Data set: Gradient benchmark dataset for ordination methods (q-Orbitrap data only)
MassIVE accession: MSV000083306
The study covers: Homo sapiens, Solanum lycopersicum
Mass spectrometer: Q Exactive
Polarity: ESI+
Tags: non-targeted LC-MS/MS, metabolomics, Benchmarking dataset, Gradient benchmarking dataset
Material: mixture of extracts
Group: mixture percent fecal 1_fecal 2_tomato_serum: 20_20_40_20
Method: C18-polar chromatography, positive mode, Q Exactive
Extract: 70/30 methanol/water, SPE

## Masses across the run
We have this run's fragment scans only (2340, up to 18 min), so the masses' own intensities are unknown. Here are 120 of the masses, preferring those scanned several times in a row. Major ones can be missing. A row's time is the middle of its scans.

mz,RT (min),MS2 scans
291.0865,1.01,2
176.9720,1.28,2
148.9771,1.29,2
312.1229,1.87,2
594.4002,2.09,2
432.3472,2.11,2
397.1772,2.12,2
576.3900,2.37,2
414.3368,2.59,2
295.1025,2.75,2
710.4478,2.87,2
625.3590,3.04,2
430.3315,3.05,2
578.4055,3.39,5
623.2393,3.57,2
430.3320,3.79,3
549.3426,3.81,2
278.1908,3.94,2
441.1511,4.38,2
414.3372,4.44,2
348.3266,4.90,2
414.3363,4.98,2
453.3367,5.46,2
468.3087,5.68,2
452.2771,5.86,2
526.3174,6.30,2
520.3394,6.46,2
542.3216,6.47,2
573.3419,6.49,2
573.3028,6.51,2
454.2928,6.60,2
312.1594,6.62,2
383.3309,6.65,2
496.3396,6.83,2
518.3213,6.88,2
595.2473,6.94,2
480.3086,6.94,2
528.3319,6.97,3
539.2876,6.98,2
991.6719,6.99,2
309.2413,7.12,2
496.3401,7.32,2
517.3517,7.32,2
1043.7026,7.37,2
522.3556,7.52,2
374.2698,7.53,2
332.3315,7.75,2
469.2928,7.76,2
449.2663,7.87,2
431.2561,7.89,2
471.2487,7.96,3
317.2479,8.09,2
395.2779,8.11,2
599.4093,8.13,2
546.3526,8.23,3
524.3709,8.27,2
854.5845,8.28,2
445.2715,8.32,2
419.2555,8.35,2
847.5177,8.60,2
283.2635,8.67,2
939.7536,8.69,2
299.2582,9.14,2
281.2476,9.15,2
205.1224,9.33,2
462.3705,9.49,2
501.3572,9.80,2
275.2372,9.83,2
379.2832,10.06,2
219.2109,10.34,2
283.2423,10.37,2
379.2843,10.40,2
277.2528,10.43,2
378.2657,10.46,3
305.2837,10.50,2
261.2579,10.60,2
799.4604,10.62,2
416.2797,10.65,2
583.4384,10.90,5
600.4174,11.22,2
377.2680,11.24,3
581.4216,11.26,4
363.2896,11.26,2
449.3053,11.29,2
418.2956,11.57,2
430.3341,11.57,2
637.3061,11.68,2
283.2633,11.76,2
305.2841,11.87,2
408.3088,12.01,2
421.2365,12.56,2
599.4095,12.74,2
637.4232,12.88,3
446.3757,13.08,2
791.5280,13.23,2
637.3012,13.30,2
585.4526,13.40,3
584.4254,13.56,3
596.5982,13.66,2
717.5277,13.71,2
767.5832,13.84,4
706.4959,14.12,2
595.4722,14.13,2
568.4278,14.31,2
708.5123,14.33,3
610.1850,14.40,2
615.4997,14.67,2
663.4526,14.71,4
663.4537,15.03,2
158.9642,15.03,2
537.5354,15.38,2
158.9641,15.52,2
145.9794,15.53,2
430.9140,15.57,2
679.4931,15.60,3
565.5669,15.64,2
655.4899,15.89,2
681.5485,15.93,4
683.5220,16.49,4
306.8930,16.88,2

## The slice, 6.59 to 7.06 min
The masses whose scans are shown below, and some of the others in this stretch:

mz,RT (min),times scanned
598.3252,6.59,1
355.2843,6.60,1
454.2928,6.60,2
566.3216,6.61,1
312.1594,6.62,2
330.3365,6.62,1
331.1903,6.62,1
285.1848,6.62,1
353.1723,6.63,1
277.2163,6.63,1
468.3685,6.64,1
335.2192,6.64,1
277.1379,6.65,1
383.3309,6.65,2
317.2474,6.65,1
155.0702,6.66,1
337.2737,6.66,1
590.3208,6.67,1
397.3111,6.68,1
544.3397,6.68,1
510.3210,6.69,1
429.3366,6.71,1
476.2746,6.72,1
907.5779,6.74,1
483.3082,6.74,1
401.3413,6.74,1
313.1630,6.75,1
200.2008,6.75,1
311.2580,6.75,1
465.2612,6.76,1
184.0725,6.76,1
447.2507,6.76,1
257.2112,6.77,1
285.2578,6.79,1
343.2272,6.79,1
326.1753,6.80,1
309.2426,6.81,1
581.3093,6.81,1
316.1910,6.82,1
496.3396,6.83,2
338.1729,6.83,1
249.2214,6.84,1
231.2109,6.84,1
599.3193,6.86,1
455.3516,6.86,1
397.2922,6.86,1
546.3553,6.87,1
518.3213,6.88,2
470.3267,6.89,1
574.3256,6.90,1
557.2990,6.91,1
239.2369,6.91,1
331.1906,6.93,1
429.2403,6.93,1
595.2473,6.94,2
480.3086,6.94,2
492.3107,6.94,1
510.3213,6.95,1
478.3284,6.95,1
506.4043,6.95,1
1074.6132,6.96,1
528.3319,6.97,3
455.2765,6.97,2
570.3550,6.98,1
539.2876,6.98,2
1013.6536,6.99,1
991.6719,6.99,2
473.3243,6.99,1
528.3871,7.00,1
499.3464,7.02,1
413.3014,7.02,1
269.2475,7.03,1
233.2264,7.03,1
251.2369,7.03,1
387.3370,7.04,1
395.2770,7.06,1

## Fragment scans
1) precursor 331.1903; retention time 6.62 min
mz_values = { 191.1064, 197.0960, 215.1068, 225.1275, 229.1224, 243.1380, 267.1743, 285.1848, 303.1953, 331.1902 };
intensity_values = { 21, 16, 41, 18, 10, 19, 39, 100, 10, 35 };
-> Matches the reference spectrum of carnosol. Formula C20H26O4, ion [M+H]+, structure CC(C)c1cc2c(c(O)c1O)C13CCCC(C)(C)C1CC2OC3=O.
Assigned peaks:
m/z 191.1064 C12H15O2+ (loss of C8H12O2)
m/z 197.0960 C14H13O+ (loss of C6H14O3)
m/z 215.1068 C14H15O2+ (loss of C6H12O2)
m/z 225.1275 C16H17O+ (loss of C4H10O3)
m/z 229.1224 C15H17O2+ (loss of C5H10O2)
m/z 243.1380 C16H19O2+ (loss of C4H8O2)
m/z 267.1743 C19H23O+ (loss of CH2O2 + H2O)
m/z 285.1848 C19H25O2+ (loss of CH2O2)
m/z 303.1953 C19H27O3+ (loss of CO)
m/z 331.1902 precursor

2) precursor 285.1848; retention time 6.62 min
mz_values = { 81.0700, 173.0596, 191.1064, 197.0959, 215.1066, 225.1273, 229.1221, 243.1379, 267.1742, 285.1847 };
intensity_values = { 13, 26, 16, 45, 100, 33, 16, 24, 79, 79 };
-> The ion is C19H25O2+. Possibly formed in the source. Estimated probability 0.99.
Assigned peaks:
m/z 81.0700 C6H9+
m/z 173.0596 C11H9O2+ (loss of C8H16)
m/z 191.1064 C12H15O2+ (loss of C7H10)
m/z 197.0959 C14H13O+ (loss of C5H12O)
m/z 215.1066 C14H15O2+ (loss of C5H10)
m/z 225.1273 C16H17O+ (loss of C3H8O)
m/z 229.1221 C15H17O2+ (loss of C4H8)
m/z 243.1379 C16H19O2+ (loss of C3H6)
m/z 267.1742 C19H23O+ (loss of H2O)
m/z 285.1847 precursor

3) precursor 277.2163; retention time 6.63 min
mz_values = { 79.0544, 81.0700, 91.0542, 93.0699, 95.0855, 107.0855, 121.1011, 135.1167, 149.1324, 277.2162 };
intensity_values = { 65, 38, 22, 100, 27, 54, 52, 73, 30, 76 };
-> The ion is C18H29O2+. Estimated probability 1.00.
Assigned peaks:
m/z 79.0544 C6H7+ (loss of C12H22O2)
m/z 81.0700 C6H9+ (loss of C12H20O2)
m/z 91.0542 C7H7+ (loss of C11H22O2)
m/z 93.0699 C7H9+ (loss of C11H20O2)
m/z 95.0855 C7H11+ (loss of C11H18O2)
m/z 107.0855 C8H11+ (loss of C10H18O2)
m/z 149.1324 C11H17+ (loss of C7H12O2)
m/z 277.2162 precursor

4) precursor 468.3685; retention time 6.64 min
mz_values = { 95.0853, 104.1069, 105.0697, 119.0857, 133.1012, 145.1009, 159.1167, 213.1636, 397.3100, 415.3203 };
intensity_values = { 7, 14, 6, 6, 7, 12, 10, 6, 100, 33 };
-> The ion is C27H50NO5+. Estimated probability 0.93.
Assigned peaks:
m/z 95.0853 C7H11+
m/z 105.0697 C8H9+
m/z 119.0857 C9H11+
m/z 133.1012 C10H13+
m/z 145.1009 C11H13+
m/z 159.1167 C12H15+
m/z 213.1636 C16H21+
m/z 397.3100 C27H41O2+
m/z 415.3203 C27H43O3+ (loss of 2 H2O + NH3)

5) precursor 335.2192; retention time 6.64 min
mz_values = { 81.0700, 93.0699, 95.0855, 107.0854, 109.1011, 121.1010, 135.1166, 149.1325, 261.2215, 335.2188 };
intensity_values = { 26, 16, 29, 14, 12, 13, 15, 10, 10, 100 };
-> Ion C18H32NaO4+, likely [M+Na]+ of C18H32O4; structure open. Estimated probability 0.91.
Assigned peaks:
m/z 81.0700 C6H9+
m/z 93.0699 C7H9+
m/z 95.0855 C7H11+
m/z 107.0854 C8H11+
m/z 109.1011 C8H13+
m/z 149.1325 C11H17+ (loss of C7H15NaO4)
m/z 261.2215 C18H29O+
m/z 335.2188 precursor

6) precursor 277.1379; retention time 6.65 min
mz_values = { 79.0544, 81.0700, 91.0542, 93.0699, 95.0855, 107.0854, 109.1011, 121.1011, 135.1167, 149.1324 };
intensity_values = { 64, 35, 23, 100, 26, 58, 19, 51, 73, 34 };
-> Low-mass fragments fit 149.1324 C11H17+, 109.1011 C8H13+, 107.0854 C8H11+, 95.0855 C7H11+, 93.0699 C7H9+, 91.0542 C7H7+, 81.0700 C6H9+, 79.0544 C6H7+. Candidate ion formulas, none certain: C15H21N2OS+ 0.30.

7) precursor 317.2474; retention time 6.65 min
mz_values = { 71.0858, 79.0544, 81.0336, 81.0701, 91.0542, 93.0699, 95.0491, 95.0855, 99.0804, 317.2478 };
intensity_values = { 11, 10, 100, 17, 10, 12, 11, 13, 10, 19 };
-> The ion is C21H33O2+. Estimated probability 0.99.
Assigned peaks:
m/z 71.0858 C5H11+
m/z 79.0544 C6H7+
m/z 81.0336 C5H5O+
m/z 81.0701 C6H9+
m/z 91.0542 C7H7+
m/z 93.0699 C7H9+
m/z 95.0491 C6H7O+
m/z 95.0855 C7H11+
m/z 99.0804 C6H11O+
m/z 317.2478 precursor

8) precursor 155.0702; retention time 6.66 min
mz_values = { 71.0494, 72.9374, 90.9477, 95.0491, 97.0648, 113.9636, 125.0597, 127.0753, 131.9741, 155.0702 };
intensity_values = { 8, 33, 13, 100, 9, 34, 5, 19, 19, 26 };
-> The ion is C8H11O3+. Estimated probability 1.00.
Assigned peaks:
m/z 71.0494 C4H7O+ (loss of C4H4O2)
m/z 95.0491 C6H7O+ (loss of C2H4O2)
m/z 97.0648 C6H9O+ (loss of C2H2O2)
m/z 125.0597 C7H9O2+ (loss of CH2O)
m/z 127.0753 C7H11O2+ (loss of CO)
m/z 155.0702 precursor

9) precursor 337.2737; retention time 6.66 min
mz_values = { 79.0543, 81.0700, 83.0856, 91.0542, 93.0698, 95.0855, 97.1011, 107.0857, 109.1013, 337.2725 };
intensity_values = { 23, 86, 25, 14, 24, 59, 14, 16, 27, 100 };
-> The ion is C21H37O3+. Possibly formed in the source. Estimated probability 1.00.
Assigned peaks:
m/z 79.0543 C6H7+
m/z 81.0700 C6H9+
m/z 83.0856 C6H11+
m/z 91.0542 C7H7+
m/z 93.0698 C7H9+
m/z 95.0855 C7H11+
m/z 97.1011 C7H13+
m/z 107.0857 C8H11+
m/z 109.1013 C8H13+
m/z 337.2725 precursor

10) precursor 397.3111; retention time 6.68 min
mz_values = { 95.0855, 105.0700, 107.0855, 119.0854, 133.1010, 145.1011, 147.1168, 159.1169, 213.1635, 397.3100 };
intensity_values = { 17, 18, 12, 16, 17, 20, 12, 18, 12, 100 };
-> The ion is C27H41O2+. Estimated probability 1.00. Class: Steroids and steroid derivatives.
Assigned peaks:
m/z 95.0855 C7H11+
m/z 105.0700 C8H9+
m/z 107.0855 C8H11+
m/z 119.0854 C9H11+
m/z 133.1010 C10H13+
m/z 145.1011 C11H13+
m/z 147.1168 C11H15+
m/z 159.1169 C12H15+
m/z 213.1635 C16H21+ (loss of C11H20O2)
m/z 397.3100 precursor

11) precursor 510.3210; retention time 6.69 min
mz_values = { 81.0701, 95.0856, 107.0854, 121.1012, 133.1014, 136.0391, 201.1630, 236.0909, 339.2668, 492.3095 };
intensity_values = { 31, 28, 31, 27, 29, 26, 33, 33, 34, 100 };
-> Best ion formula, uncertain: C31H44NO5+. Estimated probability 0.70.
Assigned peaks:
m/z 81.0701 C6H9+
m/z 95.0856 C7H11+
m/z 107.0854 C8H11+
m/z 133.1014 C10H13+
m/z 136.0391 C7H6NO2+
m/z 201.1630 C15H21+
m/z 236.0909 C12H14NO4+
m/z 492.3095 C31H42NO4+ (loss of H2O)
Ranked candidates for C31H45NO6 [M+H-H2O]+:
CC(CCC(=O)Nc1ccc(O)c(C(=O)O)c1)C1CCC2C3CCC4CC(O)CCC4(C)C3CC(O)C12C (in silico) (20%)
something else (80%)

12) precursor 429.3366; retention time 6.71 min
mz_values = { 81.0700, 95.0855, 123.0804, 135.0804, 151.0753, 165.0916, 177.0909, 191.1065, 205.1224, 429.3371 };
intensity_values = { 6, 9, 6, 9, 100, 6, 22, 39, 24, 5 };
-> The ion is C28H45O3+. Estimated probability 0.99.
Assigned peaks:
m/z 81.0700 C6H9+
m/z 95.0855 C7H11+
m/z 123.0804 C8H11O+
m/z 135.0804 C9H11O+
m/z 151.0753 C9H11O2+
m/z 165.0916 C10H13O2+
m/z 177.0909 C11H13O2+
m/z 191.1065 C12H15O2+
m/z 205.1224 C13H17O2+
m/z 429.3371 precursor

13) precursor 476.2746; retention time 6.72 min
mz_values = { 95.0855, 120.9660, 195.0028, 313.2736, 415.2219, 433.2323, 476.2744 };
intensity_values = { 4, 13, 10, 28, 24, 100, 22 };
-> Ion C21H44NNaO7P+, likely [M+Na]+ of C21H44NO7P; structure open. Estimated probability 0.99.
Assigned peaks:
m/z 95.0855 C7H11+
m/z 195.0028 C3H9NaO6P+
m/z 313.2736 C19H37O3+ (loss of C2H7NNaO4P)
m/z 415.2219 C19H37NaO6P+ (loss of C2H7NO)
m/z 433.2323 C19H39NaO7P+ (loss of C2H5N)
m/z 476.2744 precursor

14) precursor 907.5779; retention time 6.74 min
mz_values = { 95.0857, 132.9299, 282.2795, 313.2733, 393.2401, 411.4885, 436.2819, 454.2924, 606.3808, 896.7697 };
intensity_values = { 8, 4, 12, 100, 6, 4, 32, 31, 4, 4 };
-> Appears at about the same time as scan 13, and together they fit one molecule, C21H44NO7P, as [M+Na]+ there and [2M+H]+ here. So this ion is probably C42H89N2O14P2+.
Assigned peaks:
m/z 95.0857 C7H11+
m/z 282.2795 C18H36NO+
m/z 313.2733 C19H37O3+
m/z 393.2401 C19H38O6P+
m/z 436.2819 C21H43NO6P+
m/z 454.2924 C21H45NO7P+

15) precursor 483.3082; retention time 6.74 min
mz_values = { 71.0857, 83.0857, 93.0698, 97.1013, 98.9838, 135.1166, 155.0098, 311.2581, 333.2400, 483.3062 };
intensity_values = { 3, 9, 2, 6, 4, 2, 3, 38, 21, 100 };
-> Best ion formula, uncertain: C28H44NaO5+. This ion alone may not settle the call. Estimated probability 0.61.
Assigned peaks:
m/z 71.0857 C5H11+
m/z 83.0857 C6H11+
m/z 93.0698 C7H9+
m/z 97.1013 C7H13+
m/z 311.2581 C19H35O3+ (loss of C9H9NaO2)
m/z 333.2400 C19H34NaO3+ (loss of C9H10O2)
m/z 483.3062 precursor

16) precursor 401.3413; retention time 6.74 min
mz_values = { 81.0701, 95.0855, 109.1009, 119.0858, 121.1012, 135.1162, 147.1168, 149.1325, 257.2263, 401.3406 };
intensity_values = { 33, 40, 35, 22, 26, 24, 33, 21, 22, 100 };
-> The ion is C27H45O2+. Estimated probability 0.99. Class: Steroids and steroid derivatives.
Assigned peaks:
m/z 81.0701 C6H9+
m/z 95.0855 C7H11+
m/z 109.1009 C8H13+
m/z 119.0858 C9H11+
m/z 147.1168 C11H15+
m/z 149.1325 C11H17+
m/z 257.2263 C19H29+ (loss of C8H16O2)
m/z 401.3406 precursor
Ranked candidates:
CC(CO)CCC(=O)C(C)C1C(O)CC2C3CCC4CCCCC4(C)C3CCC21C as [M+H-H2O]+ (9%)
CC(CCCC(CO)CO)C1CCC2C3CCC4CC(O)CCC4(C)C3CC(O)C12C as [M+H-2H2O]+ (in silico) (5%)
something else (86%)

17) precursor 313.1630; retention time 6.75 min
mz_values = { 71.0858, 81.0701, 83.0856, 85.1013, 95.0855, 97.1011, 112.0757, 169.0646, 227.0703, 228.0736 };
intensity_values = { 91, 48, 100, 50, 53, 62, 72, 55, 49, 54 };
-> Ion C19H22NO3+, likely [M+H]+ of C19H21NO3; structure open. What was isolated is the M+1 isotope of that ion. Estimated probability 0.71.

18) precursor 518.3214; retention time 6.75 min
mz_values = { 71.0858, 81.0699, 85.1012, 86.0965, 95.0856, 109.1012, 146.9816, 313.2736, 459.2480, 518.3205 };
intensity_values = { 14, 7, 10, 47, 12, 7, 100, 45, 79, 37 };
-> Lipid LPC 16:0 (C24H50NO7P, [M+Na]+); chains and positions are not fixed. Estimated probability 0.91.
Assigned peaks:
m/z 71.0858 C5H11+
m/z 81.0699 C6H9+
m/z 85.1012 C6H13+
m/z 86.0965 C5H12N+
m/z 95.0856 C7H11+
m/z 109.1012 C8H13+
m/z 146.9816 C2H5NaO4P+
m/z 313.2736 C19H37O3+
m/z 459.2480 C21H41NaO7P+ (loss of C3H9N)
m/z 518.3205 precursor

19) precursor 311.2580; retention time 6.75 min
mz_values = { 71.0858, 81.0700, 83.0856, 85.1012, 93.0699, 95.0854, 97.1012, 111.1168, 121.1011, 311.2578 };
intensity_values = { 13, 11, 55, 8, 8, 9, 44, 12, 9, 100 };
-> The ion is C19H35O3+. Estimated probability 1.00.
Assigned peaks:
m/z 71.0858 C5H11+
m/z 81.0700 C6H9+
m/z 83.0856 C6H11+
m/z 85.1012 C6H13+
m/z 93.0699 C7H9+
m/z 95.0854 C7H11+
m/z 97.1012 C7H13+
m/z 111.1168 C8H15+
m/z 311.2578 precursor

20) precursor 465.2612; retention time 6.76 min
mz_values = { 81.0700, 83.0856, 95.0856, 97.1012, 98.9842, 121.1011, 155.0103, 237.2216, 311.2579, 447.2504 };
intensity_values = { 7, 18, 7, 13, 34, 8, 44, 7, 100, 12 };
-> Best ion formula, uncertain: C22H42O8P+. Estimated probability 0.81.
Assigned peaks:
m/z 81.0700 C6H9+
m/z 83.0856 C6H11+
m/z 95.0856 C7H11+
m/z 97.1012 C7H13+
m/z 98.9842 H4O4P+
m/z 155.0103 C3H8O5P+
m/z 237.2216 C16H29O+
m/z 311.2579 C19H35O3+ (loss of C3H7O5P)
m/z 447.2504 C22H40O7P+ (loss of H2O)

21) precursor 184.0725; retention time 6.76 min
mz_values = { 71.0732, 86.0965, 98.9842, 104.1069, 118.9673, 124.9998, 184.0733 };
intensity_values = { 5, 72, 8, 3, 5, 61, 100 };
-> The ion is C5H15NO4P+. Estimated probability 1.00.
Assigned peaks:
m/z 86.0965 C5H12N+ (loss of H3PO4)
m/z 98.9842 H4O4P+ (loss of C5H11N)
m/z 104.1069 C5H14NO+ (loss of HPO3)
m/z 124.9998 C2H6O4P+ (loss of C3H9N)
m/z 184.0733 precursor
Ranked candidates for C5H14NO4P [M]+:
Phosphocholine, C[N+](C)(C)CCOP(=O)([O-])O (48%)
something else (52%)

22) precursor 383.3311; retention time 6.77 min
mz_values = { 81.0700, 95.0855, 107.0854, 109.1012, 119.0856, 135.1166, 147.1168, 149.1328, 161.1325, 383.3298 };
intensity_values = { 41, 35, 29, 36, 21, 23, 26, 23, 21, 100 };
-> The ion is C27H43O+. Estimated probability 1.00.
Assigned peaks:
m/z 81.0700 C6H9+
m/z 95.0855 C7H11+
m/z 107.0854 C8H11+
m/z 109.1012 C8H13+
m/z 119.0856 C9H11+
m/z 147.1168 C11H15+
m/z 149.1328 C11H17+
m/z 161.1325 C12H17+
m/z 383.3298 precursor

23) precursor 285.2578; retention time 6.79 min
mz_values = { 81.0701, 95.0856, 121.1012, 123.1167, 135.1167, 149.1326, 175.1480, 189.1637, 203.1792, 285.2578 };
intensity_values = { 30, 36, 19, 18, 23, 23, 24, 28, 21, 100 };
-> The ion is C21H33+. Estimated probability 1.00. Class: Steroids and steroid derivatives.
Assigned peaks:
m/z 81.0701 C6H9+
m/z 95.0856 C7H11+ (loss of C14H22)
m/z 123.1167 C9H15+ (loss of C12H18)
m/z 149.1326 C11H17+ (loss of C10H16)
m/z 175.1480 C13H19+ (loss of C8H14)
m/z 189.1637 C14H21+ (loss of C7H12)
m/z 203.1792 C15H23+ (loss of C6H10)
m/z 285.2578 precursor
Ranked candidates:
pregnanediol, CC(O)C1CCC2C3CCC4CC(O)CCC4(C)C3CCC12C as [M+H-2H2O]+ (26%)
5alpha-pregnene-3beta-ol, C=CC1CCC2C3CCC4CC(O)CCC4(C)C3CCC12C as [M+H-H2O]+ (4%)
something else (70%)

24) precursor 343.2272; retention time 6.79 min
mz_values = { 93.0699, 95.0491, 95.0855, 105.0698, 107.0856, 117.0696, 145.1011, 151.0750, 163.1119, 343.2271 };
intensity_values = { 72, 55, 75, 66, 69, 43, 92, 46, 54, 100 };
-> The ion is C22H31O3+. Estimated probability 1.00.
Assigned peaks:
m/z 93.0699 C7H9+
m/z 95.0491 C6H7O+
m/z 95.0855 C7H11+
m/z 105.0698 C8H9+
m/z 107.0856 C8H11+
m/z 117.0696 C9H9+
m/z 145.1011 C11H13+ (loss of C11H18O3)
m/z 151.0750 C9H11O2+ (loss of C13H20O)
m/z 163.1119 C11H15O+ (loss of C11H16O2)
m/z 343.2271 precursor

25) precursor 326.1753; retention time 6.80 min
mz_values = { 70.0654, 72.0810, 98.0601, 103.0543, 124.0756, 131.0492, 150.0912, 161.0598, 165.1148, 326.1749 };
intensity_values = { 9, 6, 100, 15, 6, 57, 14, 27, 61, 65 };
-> The ion is C20H24NO3+. Estimated probability 1.00.
Assigned peaks:
m/z 70.0654 C4H8N+
m/z 72.0810 C4H10N+
m/z 98.0601 C5H8NO+
m/z 103.0543 C8H7+
m/z 124.0756 C7H10NO+
m/z 131.0492 C9H7O+ (loss of C11H17NO2)
m/z 150.0912 C9H12NO+ (loss of C11H12O2)
m/z 161.0598 C10H9O2+ (loss of C10H15NO)
m/z 165.1148 C10H15NO+•
m/z 326.1749 precursor

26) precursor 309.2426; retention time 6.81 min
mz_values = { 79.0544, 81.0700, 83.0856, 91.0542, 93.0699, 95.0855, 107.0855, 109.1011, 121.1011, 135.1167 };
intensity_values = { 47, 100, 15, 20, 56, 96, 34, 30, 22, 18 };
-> The ion is C19H33O3+. Estimated probability 1.00.
Assigned peaks:
m/z 79.0544 C6H7+
m/z 81.0700 C6H9+
m/z 83.0856 C6H11+
m/z 91.0542 C7H7+
m/z 93.0699 C7H9+
m/z 95.0855 C7H11+
m/z 107.0855 C8H11+
m/z 109.1011 C8H13+
Ranked candidates for C19H34O4 [M+H-H2O]+:
Avocadyne Acetate, C#CCCCCCCCCCCCC(O)CC(O)COC(C)=O (11%)
something else (89%)

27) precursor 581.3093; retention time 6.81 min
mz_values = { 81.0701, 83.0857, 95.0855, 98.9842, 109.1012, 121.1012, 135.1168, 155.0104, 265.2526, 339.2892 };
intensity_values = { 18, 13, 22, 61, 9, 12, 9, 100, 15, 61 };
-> Ion C27H50O11P+, likely [M+H-H2O]+ of C27H51O12P; structure open. Estimated probability 0.97. Class: Glycerophospholipids.
Assigned peaks:
m/z 81.0701 C6H9+
m/z 83.0857 C6H11+
m/z 95.0855 C7H11+
m/z 98.9842 H4O4P+
m/z 109.1012 C8H13+
m/z 155.0104 C3H8O5P+
m/z 265.2526 C18H33O+
m/z 339.2892 C21H39O3+

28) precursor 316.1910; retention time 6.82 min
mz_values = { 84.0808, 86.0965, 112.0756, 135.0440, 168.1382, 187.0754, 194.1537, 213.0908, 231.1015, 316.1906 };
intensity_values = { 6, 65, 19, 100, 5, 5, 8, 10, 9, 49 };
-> Formula C19H25NO3, ion [M+H]+. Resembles piperettine (O=C(CCCCC=Cc1ccc2c(c1)OCO2)N1CCCCC1) but not peak for peak; possibly an isomer.
Assigned peaks:
m/z 84.0808 C5H10N+
m/z 86.0965 C5H12N+
m/z 112.0756 C6H10NO+
m/z 135.0440 C8H7O2+ (loss of C11H19NO)
m/z 187.0754 C12H11O2+ (loss of C7H15NO)
m/z 194.1537 C12H20NO+ (loss of C7H6O2)
m/z 213.0908 C14H13O2+ (loss of C5H13NO)
m/z 231.1015 C14H15O3+ (loss of C5H11N)
m/z 316.1906 precursor

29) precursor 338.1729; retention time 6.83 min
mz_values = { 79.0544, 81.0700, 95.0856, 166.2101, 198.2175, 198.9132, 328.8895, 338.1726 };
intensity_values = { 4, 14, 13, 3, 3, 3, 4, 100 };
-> Appears at about the same time as scan 28, and together they fit one molecule, C19H25NO3, as [M+H]+ there and [M+Na]+ here. [M+Na]+ of C19H25NO3, probably piperettine, O=C(CCCCC=Cc1ccc2c(c1)OCO2)N1CCCCC1. This ion alone may not settle the call. Estimated probability 0.74.
Assigned peaks:
m/z 79.0544 C6H7+
m/z 81.0700 C6H9+
m/z 95.0856 C7H11+
m/z 338.1726 precursor

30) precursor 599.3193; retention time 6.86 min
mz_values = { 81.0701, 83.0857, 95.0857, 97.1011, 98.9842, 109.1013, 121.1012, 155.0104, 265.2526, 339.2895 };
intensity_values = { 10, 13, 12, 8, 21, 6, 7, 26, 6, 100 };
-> Elutes with scan 27, and the two masses fit one molecule, C27H51O12P, as [M+H-H2O]+ there and [M+H]+ here. Lipid LPI 18:1 (C27H51O12P, [M+H]+); chains and positions are not fixed. Estimated probability 0.94.
Assigned peaks:
m/z 81.0701 C6H9+
m/z 83.0857 C6H11+
m/z 95.0857 C7H11+
m/z 97.1011 C7H13+
m/z 98.9842 H4O4P+
m/z 109.1013 C8H13+
m/z 155.0104 C3H8O5P+
m/z 265.2526 C18H33O+
m/z 339.2895 C21H39O3+

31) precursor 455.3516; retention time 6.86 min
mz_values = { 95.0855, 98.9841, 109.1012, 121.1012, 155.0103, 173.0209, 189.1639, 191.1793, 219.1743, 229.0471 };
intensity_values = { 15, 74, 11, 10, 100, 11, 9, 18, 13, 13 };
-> The ion is C30H47O3+. Some main peaks are unassigned, so the spectrum may be mixed.

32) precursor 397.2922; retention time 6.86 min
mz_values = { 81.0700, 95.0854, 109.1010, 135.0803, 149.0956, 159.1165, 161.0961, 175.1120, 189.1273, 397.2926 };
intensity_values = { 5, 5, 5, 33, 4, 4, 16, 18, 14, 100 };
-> Low-mass fragments fit 159.1165 C12H15+, 135.0803 C9H11O+, 109.1010 C8H13+, 95.0854 C7H11+, 81.0700 C6H9+.

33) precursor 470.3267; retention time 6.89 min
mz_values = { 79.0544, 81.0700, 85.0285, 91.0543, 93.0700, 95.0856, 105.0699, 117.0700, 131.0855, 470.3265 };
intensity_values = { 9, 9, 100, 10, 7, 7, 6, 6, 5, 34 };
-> The ion is C29H44NO4+. Estimated probability 0.99.
Assigned peaks:
m/z 79.0544 C6H7+
m/z 81.0700 C6H9+
m/z 85.0285 C4H5O2+
m/z 91.0543 C7H7+
m/z 93.0700 C7H9+
m/z 95.0856 C7H11+
m/z 105.0699 C8H9+
m/z 117.0700 C9H9+
m/z 131.0855 C10H11+
m/z 470.3265 precursor

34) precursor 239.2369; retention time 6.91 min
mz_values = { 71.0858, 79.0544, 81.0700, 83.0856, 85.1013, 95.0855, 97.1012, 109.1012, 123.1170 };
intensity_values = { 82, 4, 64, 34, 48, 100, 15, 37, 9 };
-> The ion is C16H31O+. Estimated probability 1.00.
Assigned peaks:
m/z 71.0858 C5H11+ (loss of C11H20O)
m/z 79.0544 C6H7+
m/z 81.0700 C6H9+ (loss of C10H22O)
m/z 83.0856 C6H11+ (loss of C10H20O)
m/z 85.1013 C6H13+ (loss of C10H18O)
m/z 95.0855 C7H11+ (loss of C9H20O)
m/z 97.1012 C7H13+ (loss of C9H18O)
m/z 109.1012 C8H13+ (loss of C8H18O)
m/z 123.1170 C9H15+ (loss of C7H16O)

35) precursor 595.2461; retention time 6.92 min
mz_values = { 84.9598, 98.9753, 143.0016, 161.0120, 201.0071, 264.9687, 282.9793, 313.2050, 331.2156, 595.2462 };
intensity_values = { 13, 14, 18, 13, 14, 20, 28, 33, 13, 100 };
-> Not annotated.

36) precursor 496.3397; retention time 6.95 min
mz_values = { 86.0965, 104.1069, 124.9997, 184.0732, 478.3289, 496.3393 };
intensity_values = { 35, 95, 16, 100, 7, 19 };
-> Comes out with scan 18, and the two masses fit one molecule, C24H50NO7P, as [M+Na]+ there and [M+H]+ here. Level 3: LPC 16:0 | C24H50NO7P | [M+H]+.
Assigned peaks:
m/z 86.0965 C5H12N+
m/z 104.1069 C5H14NO+
m/z 124.9997 C2H6O4P+
m/z 184.0732 C5H15NO4P+
m/z 478.3289 C24H49NO6P+ (loss of H2O)
m/z 496.3393 precursor

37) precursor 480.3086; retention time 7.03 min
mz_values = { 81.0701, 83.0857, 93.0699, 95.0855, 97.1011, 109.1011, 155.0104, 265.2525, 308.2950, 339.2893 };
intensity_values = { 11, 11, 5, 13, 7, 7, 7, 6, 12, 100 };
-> LPE 18:1, C23H46NO7P, [M+H]+; lysophosphatidylethanolamine by its class-specific fragments.
Assigned peaks:
m/z 81.0701 C6H9+
m/z 83.0857 C6H11+
m/z 93.0699 C7H9+
m/z 95.0855 C7H11+
m/z 97.1011 C7H13+
m/z 109.1011 C8H13+
m/z 155.0104 C3H8O5P+
m/z 265.2525 C18H33O+
m/z 308.2950 C20H38NO+ (loss of C3H9O6P)
m/z 339.2893 C21H39O3+ (loss of C2H8NO4P)

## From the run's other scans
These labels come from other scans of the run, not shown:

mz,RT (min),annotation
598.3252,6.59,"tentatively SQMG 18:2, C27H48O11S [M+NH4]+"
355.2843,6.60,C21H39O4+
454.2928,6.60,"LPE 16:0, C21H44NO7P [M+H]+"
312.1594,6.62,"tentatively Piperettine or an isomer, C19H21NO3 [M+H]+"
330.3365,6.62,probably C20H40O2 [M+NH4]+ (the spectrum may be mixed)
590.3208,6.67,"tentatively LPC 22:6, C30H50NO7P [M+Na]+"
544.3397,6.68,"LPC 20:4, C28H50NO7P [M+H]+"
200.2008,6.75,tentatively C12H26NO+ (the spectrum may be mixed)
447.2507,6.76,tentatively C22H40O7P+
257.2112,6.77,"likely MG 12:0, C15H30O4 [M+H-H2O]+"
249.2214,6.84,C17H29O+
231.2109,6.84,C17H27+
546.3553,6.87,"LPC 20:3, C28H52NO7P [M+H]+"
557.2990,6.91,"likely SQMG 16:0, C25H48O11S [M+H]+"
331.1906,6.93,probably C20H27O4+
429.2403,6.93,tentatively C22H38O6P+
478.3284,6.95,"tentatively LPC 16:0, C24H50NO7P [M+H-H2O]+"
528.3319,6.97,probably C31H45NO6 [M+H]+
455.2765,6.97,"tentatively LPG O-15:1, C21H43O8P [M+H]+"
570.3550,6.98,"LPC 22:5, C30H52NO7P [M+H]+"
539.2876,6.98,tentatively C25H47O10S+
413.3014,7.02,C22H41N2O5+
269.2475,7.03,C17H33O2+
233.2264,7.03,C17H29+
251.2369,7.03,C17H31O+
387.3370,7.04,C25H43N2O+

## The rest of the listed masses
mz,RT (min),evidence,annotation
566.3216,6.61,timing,probably [M+Na]+ of the molecule that gives 544.3397 (LPC 20:4)
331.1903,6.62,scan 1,"putatively carnosol, C20H26O4 [M+H]+"
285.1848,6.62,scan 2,C19H25O2+
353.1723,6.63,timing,probably [M+Na]+ of the molecule that gives 331.1903 (putatively carnosol)
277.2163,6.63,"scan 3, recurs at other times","C18H29O2+ (perhaps background, or a peak's tail)"
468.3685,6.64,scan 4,C27H50NO5+
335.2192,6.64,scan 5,probably C18H32O4 [M+Na]+
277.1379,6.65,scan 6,unlabelled
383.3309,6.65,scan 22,C27H43O+
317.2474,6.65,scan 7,C21H33O2+
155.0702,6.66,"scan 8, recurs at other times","C8H11O3+ (perhaps background, or a peak's tail)"
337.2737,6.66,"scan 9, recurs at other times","C21H37O3+ (perhaps background, or a peak's tail)"
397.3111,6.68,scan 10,C27H41O2+
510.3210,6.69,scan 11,tentatively C31H44NO5+
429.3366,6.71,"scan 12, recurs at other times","C28H45O3+ (perhaps background, or a peak's tail)"
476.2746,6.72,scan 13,probably C21H44NO7P [M+Na]+
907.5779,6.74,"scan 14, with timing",probably [2M+H]+ of the molecule that gives 476.2746 (C21H44NO7P)
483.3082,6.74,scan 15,tentatively C28H44NaO5+
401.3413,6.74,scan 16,C27H45O2+
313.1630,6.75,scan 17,perhaps an isotope peak of C19H22NO3+
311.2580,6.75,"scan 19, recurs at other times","C19H35O3+ (perhaps background, or a peak's tail)"
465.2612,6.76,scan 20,tentatively C22H42O8P+
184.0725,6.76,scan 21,C5H15NO4P+
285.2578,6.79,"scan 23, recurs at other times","C21H33+ (perhaps background, or a peak's tail)"
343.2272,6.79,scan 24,C22H31O3+
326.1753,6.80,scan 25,C20H24NO3+
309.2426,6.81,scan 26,C19H33O3+
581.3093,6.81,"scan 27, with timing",probably [M+H-H2O]+ of the molecule that gives 599.3193 (LPI 18:1)
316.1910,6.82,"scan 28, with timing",probably [M+H]+ of the molecule that gives 338.1729 (likely piperettine)
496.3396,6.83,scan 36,"LPC 16:0, C24H50NO7P [M+H]+"
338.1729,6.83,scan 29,"likely piperettine, C19H25NO3 [M+Na]+"
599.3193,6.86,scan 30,"LPI 18:1, C27H51O12P [M+H]+"
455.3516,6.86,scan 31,probably C30H47O3+ (the spectrum may be mixed)
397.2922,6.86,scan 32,unlabelled
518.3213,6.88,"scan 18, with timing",probably [M+Na]+ of the molecule that gives 496.3396 (LPC 16:0)
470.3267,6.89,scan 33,C29H44NO4+
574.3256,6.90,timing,probably [M+NH4]+ of the molecule that gives 557.2990 (likely SQMG 16:0)
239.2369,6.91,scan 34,C16H31O+
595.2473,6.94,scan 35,unlabelled
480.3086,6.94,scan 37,"LPE 18:1, C23H46NO7P [M+H]+"
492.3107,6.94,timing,probably [M+H-2H2O]+ of the molecule that gives 528.3319 (C31H45NO6)
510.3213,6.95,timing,probably [M+H-H2O]+ of the molecule that gives 528.3319 (C31H45NO6)
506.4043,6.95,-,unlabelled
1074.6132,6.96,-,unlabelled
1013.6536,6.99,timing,probably [2M+Na]+ of the molecule that gives 478.3284 (tentatively LPC 16:0)
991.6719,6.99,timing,probably [2M+H]+ of the molecule that gives 478.3284 (tentatively LPC 16:0)
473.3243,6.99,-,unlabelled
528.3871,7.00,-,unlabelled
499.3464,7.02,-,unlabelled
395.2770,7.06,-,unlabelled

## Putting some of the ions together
- At 6.62 min, 2 masses probably come from one molecule, putatively carnosol (C20H26O4): 331.1903 [M+H]+ and 353.1723 [M+Na]+.
- At 6.68 min, 2 masses probably come from one molecule, LPC 20:4 (C28H50NO7P): 544.3397 [M+H]+ and 566.3216 [M+Na]+.
- At 6.72 min, 2 masses probably come from one molecule, C21H44NO7P: 476.2746 [M+Na]+ and 907.5779 [2M+H]+.
- At 6.83 min, 2 masses probably come from one molecule, LPC 16:0 (C24H50NO7P): 496.3396 [M+H]+ and 518.3213 [M+Na]+.
- At 6.83 min, 2 masses probably come from one molecule, likely piperettine (C19H25NO3): 338.1729 [M+Na]+ and 316.1910 [M+H]+.
- At 6.86 min, 2 masses probably come from one molecule, LPI 18:1 (C27H51O12P): 599.3193 [M+H]+ and 581.3093 [M+H-H2O]+.
- At 6.91 min, 2 masses probably come from one molecule, likely SQMG 16:0 (C25H48O11S): 557.2990 [M+H]+ and 574.3256 [M+NH4]+.
- At 6.95 min, 3 masses probably come from one molecule, tentatively LPC 16:0 (C24H50NO7P): 478.3284 [M+H-H2O]+, 991.6719 [2M+H]+ and 1013.6536 [2M+Na]+.
- At 6.97 min, 3 masses probably come from one molecule, C31H45NO6: 528.3319 [M+H]+, 510.3213 [M+H-H2O]+ and 492.3107 [M+H-2H2O]+.